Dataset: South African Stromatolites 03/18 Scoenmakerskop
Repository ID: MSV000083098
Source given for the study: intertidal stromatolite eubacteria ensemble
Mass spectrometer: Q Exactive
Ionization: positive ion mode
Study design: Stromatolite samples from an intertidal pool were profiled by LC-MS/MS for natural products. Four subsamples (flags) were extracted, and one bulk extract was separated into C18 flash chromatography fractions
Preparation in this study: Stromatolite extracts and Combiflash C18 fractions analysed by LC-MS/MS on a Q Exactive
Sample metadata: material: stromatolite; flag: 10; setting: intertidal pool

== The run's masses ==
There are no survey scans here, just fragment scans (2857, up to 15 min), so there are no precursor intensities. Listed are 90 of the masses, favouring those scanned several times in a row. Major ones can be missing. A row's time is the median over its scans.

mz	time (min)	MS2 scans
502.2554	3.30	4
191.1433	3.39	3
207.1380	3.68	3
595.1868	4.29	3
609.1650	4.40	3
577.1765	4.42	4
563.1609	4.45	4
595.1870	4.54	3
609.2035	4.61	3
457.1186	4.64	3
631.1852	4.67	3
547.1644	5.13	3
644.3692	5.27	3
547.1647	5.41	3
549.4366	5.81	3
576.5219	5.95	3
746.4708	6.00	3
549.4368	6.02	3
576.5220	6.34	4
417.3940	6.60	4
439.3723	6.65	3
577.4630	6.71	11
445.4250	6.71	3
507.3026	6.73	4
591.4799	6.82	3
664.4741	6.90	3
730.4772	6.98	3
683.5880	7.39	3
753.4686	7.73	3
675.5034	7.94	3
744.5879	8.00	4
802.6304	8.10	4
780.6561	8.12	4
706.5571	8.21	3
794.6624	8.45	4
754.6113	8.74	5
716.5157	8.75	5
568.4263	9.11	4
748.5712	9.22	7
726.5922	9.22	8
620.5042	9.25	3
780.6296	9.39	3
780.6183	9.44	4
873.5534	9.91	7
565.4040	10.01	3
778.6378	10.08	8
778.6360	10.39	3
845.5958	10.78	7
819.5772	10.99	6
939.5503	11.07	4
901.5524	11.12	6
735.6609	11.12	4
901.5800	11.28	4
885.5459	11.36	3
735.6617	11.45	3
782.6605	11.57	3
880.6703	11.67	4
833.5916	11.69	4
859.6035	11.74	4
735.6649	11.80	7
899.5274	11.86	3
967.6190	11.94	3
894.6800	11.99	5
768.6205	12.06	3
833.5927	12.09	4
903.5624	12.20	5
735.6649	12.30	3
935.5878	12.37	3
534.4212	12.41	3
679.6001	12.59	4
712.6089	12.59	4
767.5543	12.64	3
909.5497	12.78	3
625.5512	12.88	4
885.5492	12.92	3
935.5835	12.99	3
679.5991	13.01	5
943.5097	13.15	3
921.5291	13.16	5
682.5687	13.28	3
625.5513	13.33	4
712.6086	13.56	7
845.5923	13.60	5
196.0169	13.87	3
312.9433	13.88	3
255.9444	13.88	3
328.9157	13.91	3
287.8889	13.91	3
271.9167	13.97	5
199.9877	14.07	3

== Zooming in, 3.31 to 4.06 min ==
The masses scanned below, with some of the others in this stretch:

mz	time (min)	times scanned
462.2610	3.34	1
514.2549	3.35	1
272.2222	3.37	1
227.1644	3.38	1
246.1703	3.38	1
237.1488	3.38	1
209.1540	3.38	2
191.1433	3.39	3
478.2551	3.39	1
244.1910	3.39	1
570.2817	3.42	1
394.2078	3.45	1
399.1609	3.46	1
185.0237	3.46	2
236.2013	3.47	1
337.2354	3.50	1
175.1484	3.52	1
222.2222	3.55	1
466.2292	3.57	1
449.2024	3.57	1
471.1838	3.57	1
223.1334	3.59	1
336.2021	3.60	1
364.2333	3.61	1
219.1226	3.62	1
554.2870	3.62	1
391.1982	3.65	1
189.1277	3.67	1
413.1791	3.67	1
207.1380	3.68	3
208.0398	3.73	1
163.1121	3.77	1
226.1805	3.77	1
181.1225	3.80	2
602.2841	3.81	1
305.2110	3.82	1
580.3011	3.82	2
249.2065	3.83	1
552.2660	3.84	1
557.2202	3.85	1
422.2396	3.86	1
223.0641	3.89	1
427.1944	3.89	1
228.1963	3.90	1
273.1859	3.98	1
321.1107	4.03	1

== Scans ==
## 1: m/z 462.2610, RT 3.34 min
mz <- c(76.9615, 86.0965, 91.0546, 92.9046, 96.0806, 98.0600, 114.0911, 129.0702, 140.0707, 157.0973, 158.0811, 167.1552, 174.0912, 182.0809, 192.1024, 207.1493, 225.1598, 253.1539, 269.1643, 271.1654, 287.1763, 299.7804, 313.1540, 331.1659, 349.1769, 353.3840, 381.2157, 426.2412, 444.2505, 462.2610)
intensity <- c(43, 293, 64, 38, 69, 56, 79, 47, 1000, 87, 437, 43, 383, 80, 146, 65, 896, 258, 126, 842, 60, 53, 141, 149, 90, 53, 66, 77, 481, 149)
Tentative composition C24H36N3O6+.
Fragment ions:
  86.0965: C5H12N+
  91.0546: C7H7+
  96.0806: C6H10N+
  98.0600: C5H8NO+
  114.0911: C6H12NO+
  129.0702: C10H9+
  140.0707: C7H10NO2+
  157.0973: C7H13N2O2+
  158.0811: C7H12NO3+
  167.1552: C10H19N2+
  174.0912: C11H12NO+
  182.0809: C9H12NO3+
  192.1024: C11H14NO2+
  207.1493: C12H19N2O+
  225.1598: C12H21N2O2+
  253.1539: C13H21N2O3+
  269.1643: C17H21N2O+
  271.1654: C13H23N2O4+
  287.1763: C17H23N2O2+
  313.1540: C18H21N2O3+
  331.1659: C18H23N2O4+
  349.1769: C18H25N2O5+
  426.2412: C24H32N3O4+ (2 H2O lost)
  444.2505: C24H34N3O5+ (H2O lost)
  462.2610: C24H36N3O6+ precursor

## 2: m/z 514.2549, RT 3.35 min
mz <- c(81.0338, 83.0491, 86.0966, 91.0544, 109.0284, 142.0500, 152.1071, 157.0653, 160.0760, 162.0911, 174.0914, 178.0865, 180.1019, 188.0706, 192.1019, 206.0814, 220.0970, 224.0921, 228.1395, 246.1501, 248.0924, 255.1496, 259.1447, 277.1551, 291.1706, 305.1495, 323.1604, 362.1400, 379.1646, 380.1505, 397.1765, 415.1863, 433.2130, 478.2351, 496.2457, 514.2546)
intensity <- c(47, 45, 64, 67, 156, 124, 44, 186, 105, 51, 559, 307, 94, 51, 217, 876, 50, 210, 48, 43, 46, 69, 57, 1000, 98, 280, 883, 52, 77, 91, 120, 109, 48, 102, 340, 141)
Likely formula C27H35N3O7 ([M+H]+, ion C27H36N3O7+).
Fragment ions:
  81.0338: C5H5O+
  83.0491: C5H7O+
  86.0966: C5H12N+
  91.0544: C7H7+
  109.0284: C6H5O2+
  142.0500: C6H8NO3+
  152.1071: C9H14NO+
  157.0653: C11H9O+
  160.0760: C10H10NO+
  162.0911: C10H12NO+
  174.0914: C11H12NO+
  178.0865: C10H12NO2+
  180.1019: C10H14NO2+
  188.0706: C11H10NO2+
  192.1019: C11H14NO2+
  206.0814: C11H12NO3+
  220.0970: C12H14NO3+
  224.0921: C11H14NO4+
  228.1395: C15H18NO+
  246.1501: C15H20NO2+
  248.0924: C13H14NO4+
  255.1496: C16H19N2O+
  259.1447: C15H19N2O2+
  277.1551: C15H21N2O3+
  291.1706: C16H23N2O3+
  305.1495: C16H21N2O4+
  323.1604: C16H23N2O5+
  379.1646: C22H23N2O4+
  380.1505: C22H22NO5+
  397.1765: C22H25N2O5+
  415.1863: C22H27N2O6+ (C5H9NO lost)
  433.2130: C26H29N2O4+
  478.2351: C27H32N3O5+ (2 H2O lost)
  496.2457: C27H34N3O6+ (H2O lost)
  514.2546: C27H36N3O7+ precursor

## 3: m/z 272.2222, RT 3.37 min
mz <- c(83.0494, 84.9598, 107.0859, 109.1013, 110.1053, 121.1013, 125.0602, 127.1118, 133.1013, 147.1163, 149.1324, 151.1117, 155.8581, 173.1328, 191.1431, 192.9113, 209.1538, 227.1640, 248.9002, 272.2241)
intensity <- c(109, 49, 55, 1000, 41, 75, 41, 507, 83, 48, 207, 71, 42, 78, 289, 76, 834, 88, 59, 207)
Likely formula C15H26O3 ([M+NH4]+, ion C15H30NO3+).
Fragment ions:
  83.0494: C5H7O+
  107.0859: C8H11+
  109.1013: C8H13+
  121.1013: C9H13+
  125.0602: C7H9O2+
  127.1118: C8H15O+
  133.1013: C10H13+
  147.1163: C11H15+
  149.1324: C11H17+
  173.1328: C13H17+
  191.1431: C13H19O+
  209.1538: C13H21O2+
  227.1640: C13H23O3+ (C2H7N lost)
  272.2241: C15H30NO3+ precursor

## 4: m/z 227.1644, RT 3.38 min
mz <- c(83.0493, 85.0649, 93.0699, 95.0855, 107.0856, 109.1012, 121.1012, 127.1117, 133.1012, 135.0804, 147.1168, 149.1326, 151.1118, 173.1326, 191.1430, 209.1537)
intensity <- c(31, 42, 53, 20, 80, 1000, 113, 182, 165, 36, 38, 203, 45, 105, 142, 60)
Composition C13H23O3+; not identified further.
Fragment ions:
  85.0649: C5H9O+
  93.0699: C7H9+
  107.0856: C8H11+
  109.1012: C8H13+
  121.1012: C9H13+
  127.1117: C8H15O+
  133.1012: C10H13+
  149.1326: C11H17+ (C2H6O3 lost)
  151.1118: C10H15O+ (C3H8O2 lost)
  173.1326: C13H17+ (3 H2O lost)
  191.1430: C13H19O+ (2 H2O lost)
  209.1537: C13H21O2+ (H2O lost)

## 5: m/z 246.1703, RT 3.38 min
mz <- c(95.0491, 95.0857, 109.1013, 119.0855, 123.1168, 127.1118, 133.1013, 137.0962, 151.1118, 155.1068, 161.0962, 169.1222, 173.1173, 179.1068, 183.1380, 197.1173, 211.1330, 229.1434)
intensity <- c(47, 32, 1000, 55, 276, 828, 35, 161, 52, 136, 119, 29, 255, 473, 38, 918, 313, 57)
Composition C12H24NO4+; not identified further.
Fragment ions:
  95.0491: C6H7O+
  109.1013: C8H13+
  119.0855: C9H11+
  123.1168: C9H15+
  127.1118: C8H15O+
  137.0962: C9H13O+
  151.1118: C10H15O+
  155.1068: C9H15O2+ (C3H9NO2 lost)
  161.0962: C11H13O+
  173.1173: C9H17O3+ (C3H7NO lost)
  179.1068: C11H15O2+
  197.1173: C11H17O3+
  211.1330: C12H19O3+ (H2O + NH3 lost)
  229.1434: C12H21O4+ (NH3 lost)

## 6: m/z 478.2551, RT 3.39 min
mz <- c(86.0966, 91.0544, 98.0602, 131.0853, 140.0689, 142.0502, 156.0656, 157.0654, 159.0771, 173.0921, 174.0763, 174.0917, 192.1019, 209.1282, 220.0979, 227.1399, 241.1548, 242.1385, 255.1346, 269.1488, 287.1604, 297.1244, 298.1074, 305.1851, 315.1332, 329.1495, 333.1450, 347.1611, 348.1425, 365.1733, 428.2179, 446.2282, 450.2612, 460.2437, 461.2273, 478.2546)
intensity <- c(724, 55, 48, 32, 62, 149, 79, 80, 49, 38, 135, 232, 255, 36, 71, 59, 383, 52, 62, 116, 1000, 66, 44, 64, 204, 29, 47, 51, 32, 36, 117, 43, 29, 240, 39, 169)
Likely formula C24H35N3O7 ([M+H]+, ion C24H36N3O7+).
Fragment ions:
  86.0966: C5H12N+
  91.0544: C7H7+
  98.0602: C5H8NO+
  142.0502: C6H8NO3+
  156.0656: C7H10NO3+
  157.0654: C11H9O+
  159.0771: C6H11N2O3+
  174.0763: C7H12NO4+
  174.0917: C11H12NO+
  192.1019: C11H14NO2+
  220.0979: C12H14NO3+
  227.1399: C11H19N2O3+
  241.1548: C12H21N2O3+
  242.1385: C12H20NO4+
  255.1346: C12H19N2O4+
  269.1488: C13H21N2O4+
  287.1604: C13H23N2O5+
  305.1851: C17H25N2O3+
  315.1332: C17H19N2O4+
  333.1450: C17H21N2O5+
  347.1611: C18H23N2O5+
  428.2179: C23H30N3O5+
  446.2282: C23H32N3O6+ (CH4O lost)
  460.2437: C24H34N3O6+ (H2O lost)
  478.2546: C24H36N3O7+ precursor

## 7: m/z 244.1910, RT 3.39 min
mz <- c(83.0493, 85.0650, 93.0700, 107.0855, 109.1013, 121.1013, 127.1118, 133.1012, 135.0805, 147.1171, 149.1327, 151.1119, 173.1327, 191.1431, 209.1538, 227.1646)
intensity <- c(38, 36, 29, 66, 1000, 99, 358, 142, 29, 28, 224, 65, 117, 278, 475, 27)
Likely formula C13H22O3 ([M+NH4]+, ion C13H26NO3+).
Fragment ions:
  107.0855: C8H11+
  109.1013: C8H13+
  121.1013: C9H13+
  127.1118: C8H15O+
  133.1012: C10H13+
  149.1327: C11H17+
  151.1119: C10H15O+
  173.1327: C13H17+
  191.1431: C13H19O+ (2 H2O + NH3 lost)
  209.1538: C13H21O2+ (H2O + NH3 lost)

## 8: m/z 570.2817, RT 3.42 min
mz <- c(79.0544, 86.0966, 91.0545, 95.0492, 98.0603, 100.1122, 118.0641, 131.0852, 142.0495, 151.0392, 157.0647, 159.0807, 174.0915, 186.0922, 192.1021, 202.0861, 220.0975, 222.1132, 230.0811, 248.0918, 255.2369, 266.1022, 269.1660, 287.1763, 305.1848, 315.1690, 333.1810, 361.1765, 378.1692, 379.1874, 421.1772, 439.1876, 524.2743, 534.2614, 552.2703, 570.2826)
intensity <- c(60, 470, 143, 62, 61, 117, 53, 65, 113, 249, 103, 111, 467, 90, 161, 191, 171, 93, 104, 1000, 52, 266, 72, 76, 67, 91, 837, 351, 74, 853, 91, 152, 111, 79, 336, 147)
Likely formula C30H39N3O8 ([M+H]+, ion C30H40N3O8+).
Fragment ions:
  79.0544: C6H7+
  86.0966: C5H12N+
  91.0545: C7H7+
  95.0492: C6H7O+
  98.0603: C5H8NO+
  100.1122: C6H14N+
  131.0852: C10H11+
  142.0495: C6H8NO3+
  151.0392: C8H7O3+
  157.0647: C11H9O+
  159.0807: C11H11O+
  174.0915: C11H12NO+
  186.0922: C12H12NO+
  192.1021: C11H14NO2+
  202.0861: C12H12NO2+
  220.0975: C12H14NO3+
  222.1132: C12H16NO3+
  230.0811: C13H12NO3+
  248.0918: C13H14NO4+
  266.1022: C13H16NO5+
  269.1660: C17H21N2O+
  287.1763: C17H23N2O2+
  305.1848: C17H25N2O3+
  333.1810: C18H25N2O4+
  361.1765: C19H25N2O5+
  378.1692: C23H24NO4+
  379.1874: C19H27N2O6+
  421.1772: C24H25N2O5+
  439.1876: C24H27N2O6+
  524.2743: C29H38N3O6+ (CH2O2 lost)
  534.2614: C30H36N3O6+ (2 H2O lost)
  552.2703: C30H38N3O7+ (H2O lost)
  570.2826: C30H40N3O8+ precursor

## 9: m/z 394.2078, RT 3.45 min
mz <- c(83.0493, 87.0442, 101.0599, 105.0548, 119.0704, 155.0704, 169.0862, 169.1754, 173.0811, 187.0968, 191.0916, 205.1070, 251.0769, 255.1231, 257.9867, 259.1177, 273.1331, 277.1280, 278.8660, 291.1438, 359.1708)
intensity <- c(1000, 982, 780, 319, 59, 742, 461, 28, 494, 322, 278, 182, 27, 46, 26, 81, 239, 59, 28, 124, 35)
Likely formula C17H28O9 ([M+NH4]+, ion C17H32NO9+).
Fragment ions:
  83.0493: C5H7O+
  87.0442: C4H7O2+
  101.0599: C5H9O2+
  105.0548: C4H9O3+
  119.0704: C5H11O3+
  155.0704: C8H11O3+
  169.0862: C9H13O3+
  173.0811: C8H13O4+
  187.0968: C9H15O4+
  191.0916: C8H15O5+
  205.1070: C9H17O5+
  259.1177: C12H19O6+
  273.1331: C13H21O6+
  277.1280: C12H21O7+
  291.1438: C13H23O7+
Possible structures for C17H28O9 [M+NH4]+ (probability):
  CCC(O)CC(=O)OC(C)CC(=O)OC(C)CC(=O)OC(C)CC(=O)O (in silico), p=0.09
  COC(=O)CC(C)OC(=O)CC(C)OC(=O)CC(C)OC(=O)CC(C)O (in silico), p=0.03
  not listed, p=0.88

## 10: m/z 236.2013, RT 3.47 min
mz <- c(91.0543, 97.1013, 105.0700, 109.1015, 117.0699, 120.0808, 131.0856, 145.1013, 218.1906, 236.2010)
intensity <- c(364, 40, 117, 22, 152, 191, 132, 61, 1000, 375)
Likely formula C15H25NO ([M+H]+, ion C15H26NO+).
Fragment ions:
  91.0543: C7H7+
  105.0700: C8H9+
  117.0699: C9H9+
  120.0808: C8H10N+
  218.1906: C15H24N+ (H2O lost)
  236.2010: C15H26NO+ precursor
Possible structures for C15H25NO [M+H]+ (probability):
  2-amino-1-phenylnonan-3-ol, CCCCCCC(O)C(N)Cc1ccccc1, p=0.14
  2-amino-7-methyl-1-phenyloctan-3-ol, CC(C)CCCC(O)C(N)Cc1ccccc1, p=0.04
  not listed, p=0.82

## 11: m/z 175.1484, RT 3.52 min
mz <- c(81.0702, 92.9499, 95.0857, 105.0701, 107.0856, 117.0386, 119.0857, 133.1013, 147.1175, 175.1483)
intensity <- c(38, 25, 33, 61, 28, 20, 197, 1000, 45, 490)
Composition C13H19+; not identified further.
Fragment ions:
  105.0701: C8H9+ (C5H10 lost)
  119.0857: C9H11+ (C4H8 lost)
  133.1013: C10H13+ (C3H6 lost)
  147.1175: C11H15+ (C2H4 lost)
  175.1483: C13H19+ precursor
Possible structures for C13H20O [M+H-H2O]+ (probability):
  2,5,5-trimethyl-1,3,6,7-tetrahydronaphthalen-2-ol, CC1(O)CC=C2C(=CCCC2(C)C)C1, p=0.12
  CC1=CC2=CC(O)CC(C)(C)C2CC1 (in silico), p=0.03
  not listed, p=0.85

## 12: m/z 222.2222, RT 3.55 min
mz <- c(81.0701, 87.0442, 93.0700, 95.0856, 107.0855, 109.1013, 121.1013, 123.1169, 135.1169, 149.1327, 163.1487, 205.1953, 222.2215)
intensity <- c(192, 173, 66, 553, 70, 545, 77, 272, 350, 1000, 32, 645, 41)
Composition C15H28N+; not identified further.
Fragment ions:
  81.0701: C6H9+
  93.0700: C7H9+
  95.0856: C7H11+
  107.0855: C8H11+
  109.1013: C8H13+
  121.1013: C9H13+
  123.1169: C9H15+ (C6H13N lost)
  135.1169: C10H15+ (C5H13N lost)
  149.1327: C11H17+ (C4H11N lost)
  205.1953: C15H25+ (NH3 lost)
  222.2215: C15H28N+ precursor

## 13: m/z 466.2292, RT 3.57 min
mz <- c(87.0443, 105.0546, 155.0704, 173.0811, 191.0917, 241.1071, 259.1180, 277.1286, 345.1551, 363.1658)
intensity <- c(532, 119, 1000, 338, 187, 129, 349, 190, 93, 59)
Tentatively CC(O)CC(=O)OC(C)CC(=O)OC(C)CC(=O)OC(C)CC(=O)OC(C)CC(=O)O or a related isomer (C20H32O11, [M+NH4]+).
Fragment ions:
  87.0443: C4H7O2+
  105.0546: C4H9O3+
  155.0704: C8H11O3+
  173.0811: C8H13O4+
  191.0917: C8H15O5+
  241.1071: C12H17O5+
  259.1180: C12H19O6+
  277.1286: C12H21O7+
  345.1551: C16H25O8+
  363.1658: C16H27O9+
Possible structures for C20H32O11 [M+NH4]+ (probability):
  CC(O)CC(=O)OC(C)CC(=O)OC(C)CC(=O)OC(C)CC(=O)OC(C)CC(=O)O, p=0.46
  not listed, p=0.54

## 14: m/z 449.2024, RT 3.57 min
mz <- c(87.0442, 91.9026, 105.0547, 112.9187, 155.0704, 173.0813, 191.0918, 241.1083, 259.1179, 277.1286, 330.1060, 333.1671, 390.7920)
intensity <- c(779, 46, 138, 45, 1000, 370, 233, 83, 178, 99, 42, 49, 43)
Elutes with scan 13, and the two masses fit one molecule, C20H32O11, as [M+NH4]+ there and [M+H]+ here. The ion is then C20H33O11+.
Fragment ions:
  87.0442: C4H7O2+
  105.0547: C4H9O3+
  155.0704: C8H11O3+
  173.0813: C8H13O4+
  191.0918: C8H15O5+
  241.1083: C12H17O5+
  259.1179: C12H19O6+
  277.1286: C12H21O7+

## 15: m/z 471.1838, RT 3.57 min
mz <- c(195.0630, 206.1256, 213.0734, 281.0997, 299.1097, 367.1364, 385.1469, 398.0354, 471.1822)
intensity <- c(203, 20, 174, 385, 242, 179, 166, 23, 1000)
Comes out with scan 13, and the two masses fit one molecule, C20H32O11, as [M+NH4]+ there and [M+Na]+ here. The ion is then C20H32NaO11+.
Fragment ions:
  195.0630: C8H12NaO4+
  213.0734: C8H14NaO5+
  281.0997: C12H18NaO6+
  299.1097: C12H20NaO7+
  367.1364: C16H24NaO8+
  385.1469: C16H26NaO9+ (C4H6O2 lost)
  471.1822: C20H32NaO11+ precursor
Possible structures for C20H32O11 [M+Na]+ (probability):
  CC(O)CC(=O)OC(C)CC(=O)OC(C)CC(=O)OC(C)CC(=O)OC(C)CC(=O)O, p=0.57
  not listed, p=0.43

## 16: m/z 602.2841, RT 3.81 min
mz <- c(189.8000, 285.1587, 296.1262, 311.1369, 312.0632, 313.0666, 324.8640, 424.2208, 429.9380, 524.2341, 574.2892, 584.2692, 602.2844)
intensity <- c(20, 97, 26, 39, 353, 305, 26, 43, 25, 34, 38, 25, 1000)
Likely formula C32H41N3O7 ([M+Na]+, ion C32H41N3NaO7+). This ion alone may not settle the call.
Fragment ions:
  296.1262: C16H19NNaO3+
  311.1369: C16H20N2NaO3+
  424.2208: C22H31N3NaO4+
  574.2892: C31H41N3NaO6+ (CO lost)
  602.2844: C32H41N3NaO7+ precursor

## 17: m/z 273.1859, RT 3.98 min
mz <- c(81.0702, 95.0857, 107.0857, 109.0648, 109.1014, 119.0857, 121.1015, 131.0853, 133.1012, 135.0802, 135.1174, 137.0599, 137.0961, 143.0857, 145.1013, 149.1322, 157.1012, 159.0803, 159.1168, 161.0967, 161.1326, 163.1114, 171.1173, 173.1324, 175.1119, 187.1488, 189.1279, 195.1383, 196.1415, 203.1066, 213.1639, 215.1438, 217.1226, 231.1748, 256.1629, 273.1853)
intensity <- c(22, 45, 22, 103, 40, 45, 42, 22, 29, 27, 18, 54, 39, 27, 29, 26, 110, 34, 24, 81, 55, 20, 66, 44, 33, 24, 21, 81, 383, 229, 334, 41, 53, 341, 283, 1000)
Composition C18H25O2+; not identified further.
Fragment ions:
  81.0702: C6H9+
  95.0857: C7H11+
  107.0857: C8H11+
  109.0648: C7H9O+
  109.1014: C8H13+
  119.0857: C9H11+
  121.1015: C9H13+
  131.0853: C10H11+
  133.1012: C10H13+
  135.0802: C9H11O+
  135.1174: C10H15+
  137.0599: C8H9O2+
  137.0961: C9H13O+
  143.0857: C11H11+
  145.1013: C11H13+
  149.1322: C11H17+
  157.1012: C12H13+
  159.0803: C11H11O+
  159.1168: C12H15+
  161.0967: C11H13O+
  161.1326: C12H17+
  163.1114: C11H15O+
  171.1173: C13H15+
  173.1324: C13H17+
  175.1119: C12H15O+ (C6H10O lost)
  187.1488: C14H19+ (C4H6O2 lost)
  189.1279: C13H17O+ (C5H8O lost)
  195.1383: C12H19O2+ (C6H6 lost)
  203.1066: C13H15O2+ (C5H10 lost)
  213.1639: C16H21+ (C2H4O2 lost)
  215.1438: C15H19O+ (C3H6O lost)
  217.1226: C14H17O2+ (C4H8 lost)
  231.1748: C16H23O+ (C2H2O lost)
  273.1853: C18H25O2+ precursor

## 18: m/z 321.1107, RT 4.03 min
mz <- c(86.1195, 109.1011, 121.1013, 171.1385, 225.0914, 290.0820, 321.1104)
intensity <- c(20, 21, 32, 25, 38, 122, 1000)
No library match. No confident formula. Low-mass fragments fit 171.1385 C10H19O2+, 121.1013 C9H13+, 109.1011 C8H13+.

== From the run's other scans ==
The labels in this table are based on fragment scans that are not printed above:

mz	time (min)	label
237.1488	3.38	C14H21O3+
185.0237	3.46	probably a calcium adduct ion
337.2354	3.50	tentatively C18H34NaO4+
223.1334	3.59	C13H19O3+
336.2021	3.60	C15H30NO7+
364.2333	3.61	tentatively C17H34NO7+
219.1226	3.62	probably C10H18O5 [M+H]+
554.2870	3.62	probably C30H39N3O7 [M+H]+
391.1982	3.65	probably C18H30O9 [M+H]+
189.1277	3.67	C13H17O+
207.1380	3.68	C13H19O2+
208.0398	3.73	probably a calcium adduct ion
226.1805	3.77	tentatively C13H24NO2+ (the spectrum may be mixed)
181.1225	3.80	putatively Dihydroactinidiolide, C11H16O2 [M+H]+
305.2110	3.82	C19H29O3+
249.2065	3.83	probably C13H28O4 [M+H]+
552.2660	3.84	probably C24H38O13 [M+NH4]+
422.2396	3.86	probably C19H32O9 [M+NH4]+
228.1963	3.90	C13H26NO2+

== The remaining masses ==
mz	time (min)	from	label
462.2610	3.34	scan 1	tentatively C24H36N3O6+
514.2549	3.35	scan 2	probably C27H35N3O7 [M+H]+
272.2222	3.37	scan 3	probably C15H26O3 [M+NH4]+
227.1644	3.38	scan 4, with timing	probably [M+H]+ of the molecule that gives 244.1910 (C13H22O3)
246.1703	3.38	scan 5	C12H24NO4+
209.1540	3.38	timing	probably [M+H-H2O]+ of the molecule that gives 244.1910 (C13H22O3)
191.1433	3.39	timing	probably [M+H-2H2O]+ of the molecule that gives 244.1910 (C13H22O3)
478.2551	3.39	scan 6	probably C24H35N3O7 [M+H]+
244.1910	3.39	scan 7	probably C13H22O3 [M+NH4]+
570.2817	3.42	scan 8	probably C30H39N3O8 [M+H]+
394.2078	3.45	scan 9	probably C17H28O9 [M+NH4]+
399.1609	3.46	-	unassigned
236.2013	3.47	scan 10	probably C15H25NO [M+H]+
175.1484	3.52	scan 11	C13H19+
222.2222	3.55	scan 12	C15H28N+
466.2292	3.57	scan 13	tentatively CC(O)CC(=O)OC(C)CC(=O)OC(C)CC(=O)OC(C)CC(=O)OC(C)CC(=O)O or an isomer, C20H32O11 [M+NH4]+
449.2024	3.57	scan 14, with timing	probably [M+H]+ of the molecule that gives 466.2292 (C20H32O11)
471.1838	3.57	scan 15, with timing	probably [M+Na]+ of the molecule that gives 466.2292 (C20H32O11)
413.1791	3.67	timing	probably [M+Na]+ of the molecule that gives 391.1982 (C18H30O9)
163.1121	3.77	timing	probably [M+H-H2O]+ of the molecule that gives 181.1225 (putatively Dihydroactinidiolide)
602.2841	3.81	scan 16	probably C32H41N3O7 [M+Na]+
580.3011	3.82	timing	probably [M+H]+ of the molecule that gives 602.2841 (C32H41N3O7)
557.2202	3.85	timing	probably [M+Na]+ of the molecule that gives 552.2660 (C24H38O13)
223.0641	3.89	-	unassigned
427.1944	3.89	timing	probably [M+Na]+ of the molecule that gives 422.2396 (C19H32O9)
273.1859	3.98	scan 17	C18H25O2+
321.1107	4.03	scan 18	unassigned

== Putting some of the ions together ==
- At 3.39 min, 4 masses probably come from one molecule, C13H22O3: 244.1910 [M+NH4]+, 227.1644 [M+H]+, 209.1540 [M+H-H2O]+ and 191.1433 [M+H-2H2O]+.
- At 3.57 min, 3 masses probably come from one molecule, tentatively CC(O)CC(=O)OC(C)CC(=O)OC(C)CC(=O)OC(C)CC(=O)OC(C)CC(=O)O or an isomer (C20H32O11): 466.2292 [M+NH4]+, 449.2024 [M+H]+ and 471.1838 [M+Na]+.
- At 3.65 min, 2 masses probably come from one molecule, C18H30O9: 391.1982 [M+H]+ and 413.1791 [M+Na]+.
- At 3.80 min, 2 masses probably come from one molecule, putatively Dihydroactinidiolide (C11H16O2): 181.1225 [M+H]+ and 163.1121 [M+H-H2O]+.
- At 3.81 min, 2 masses probably come from one molecule, C32H41N3O7: 602.2841 [M+Na]+ and 580.3011 [M+H]+.
- At 3.84 min, 2 masses probably come from one molecule, C24H38O13: 552.2660 [M+NH4]+ and 557.2202 [M+Na]+.
- At 3.86 min, 2 masses probably come from one molecule, C19H32O9: 422.2396 [M+NH4]+ and 427.1944 [M+Na]+.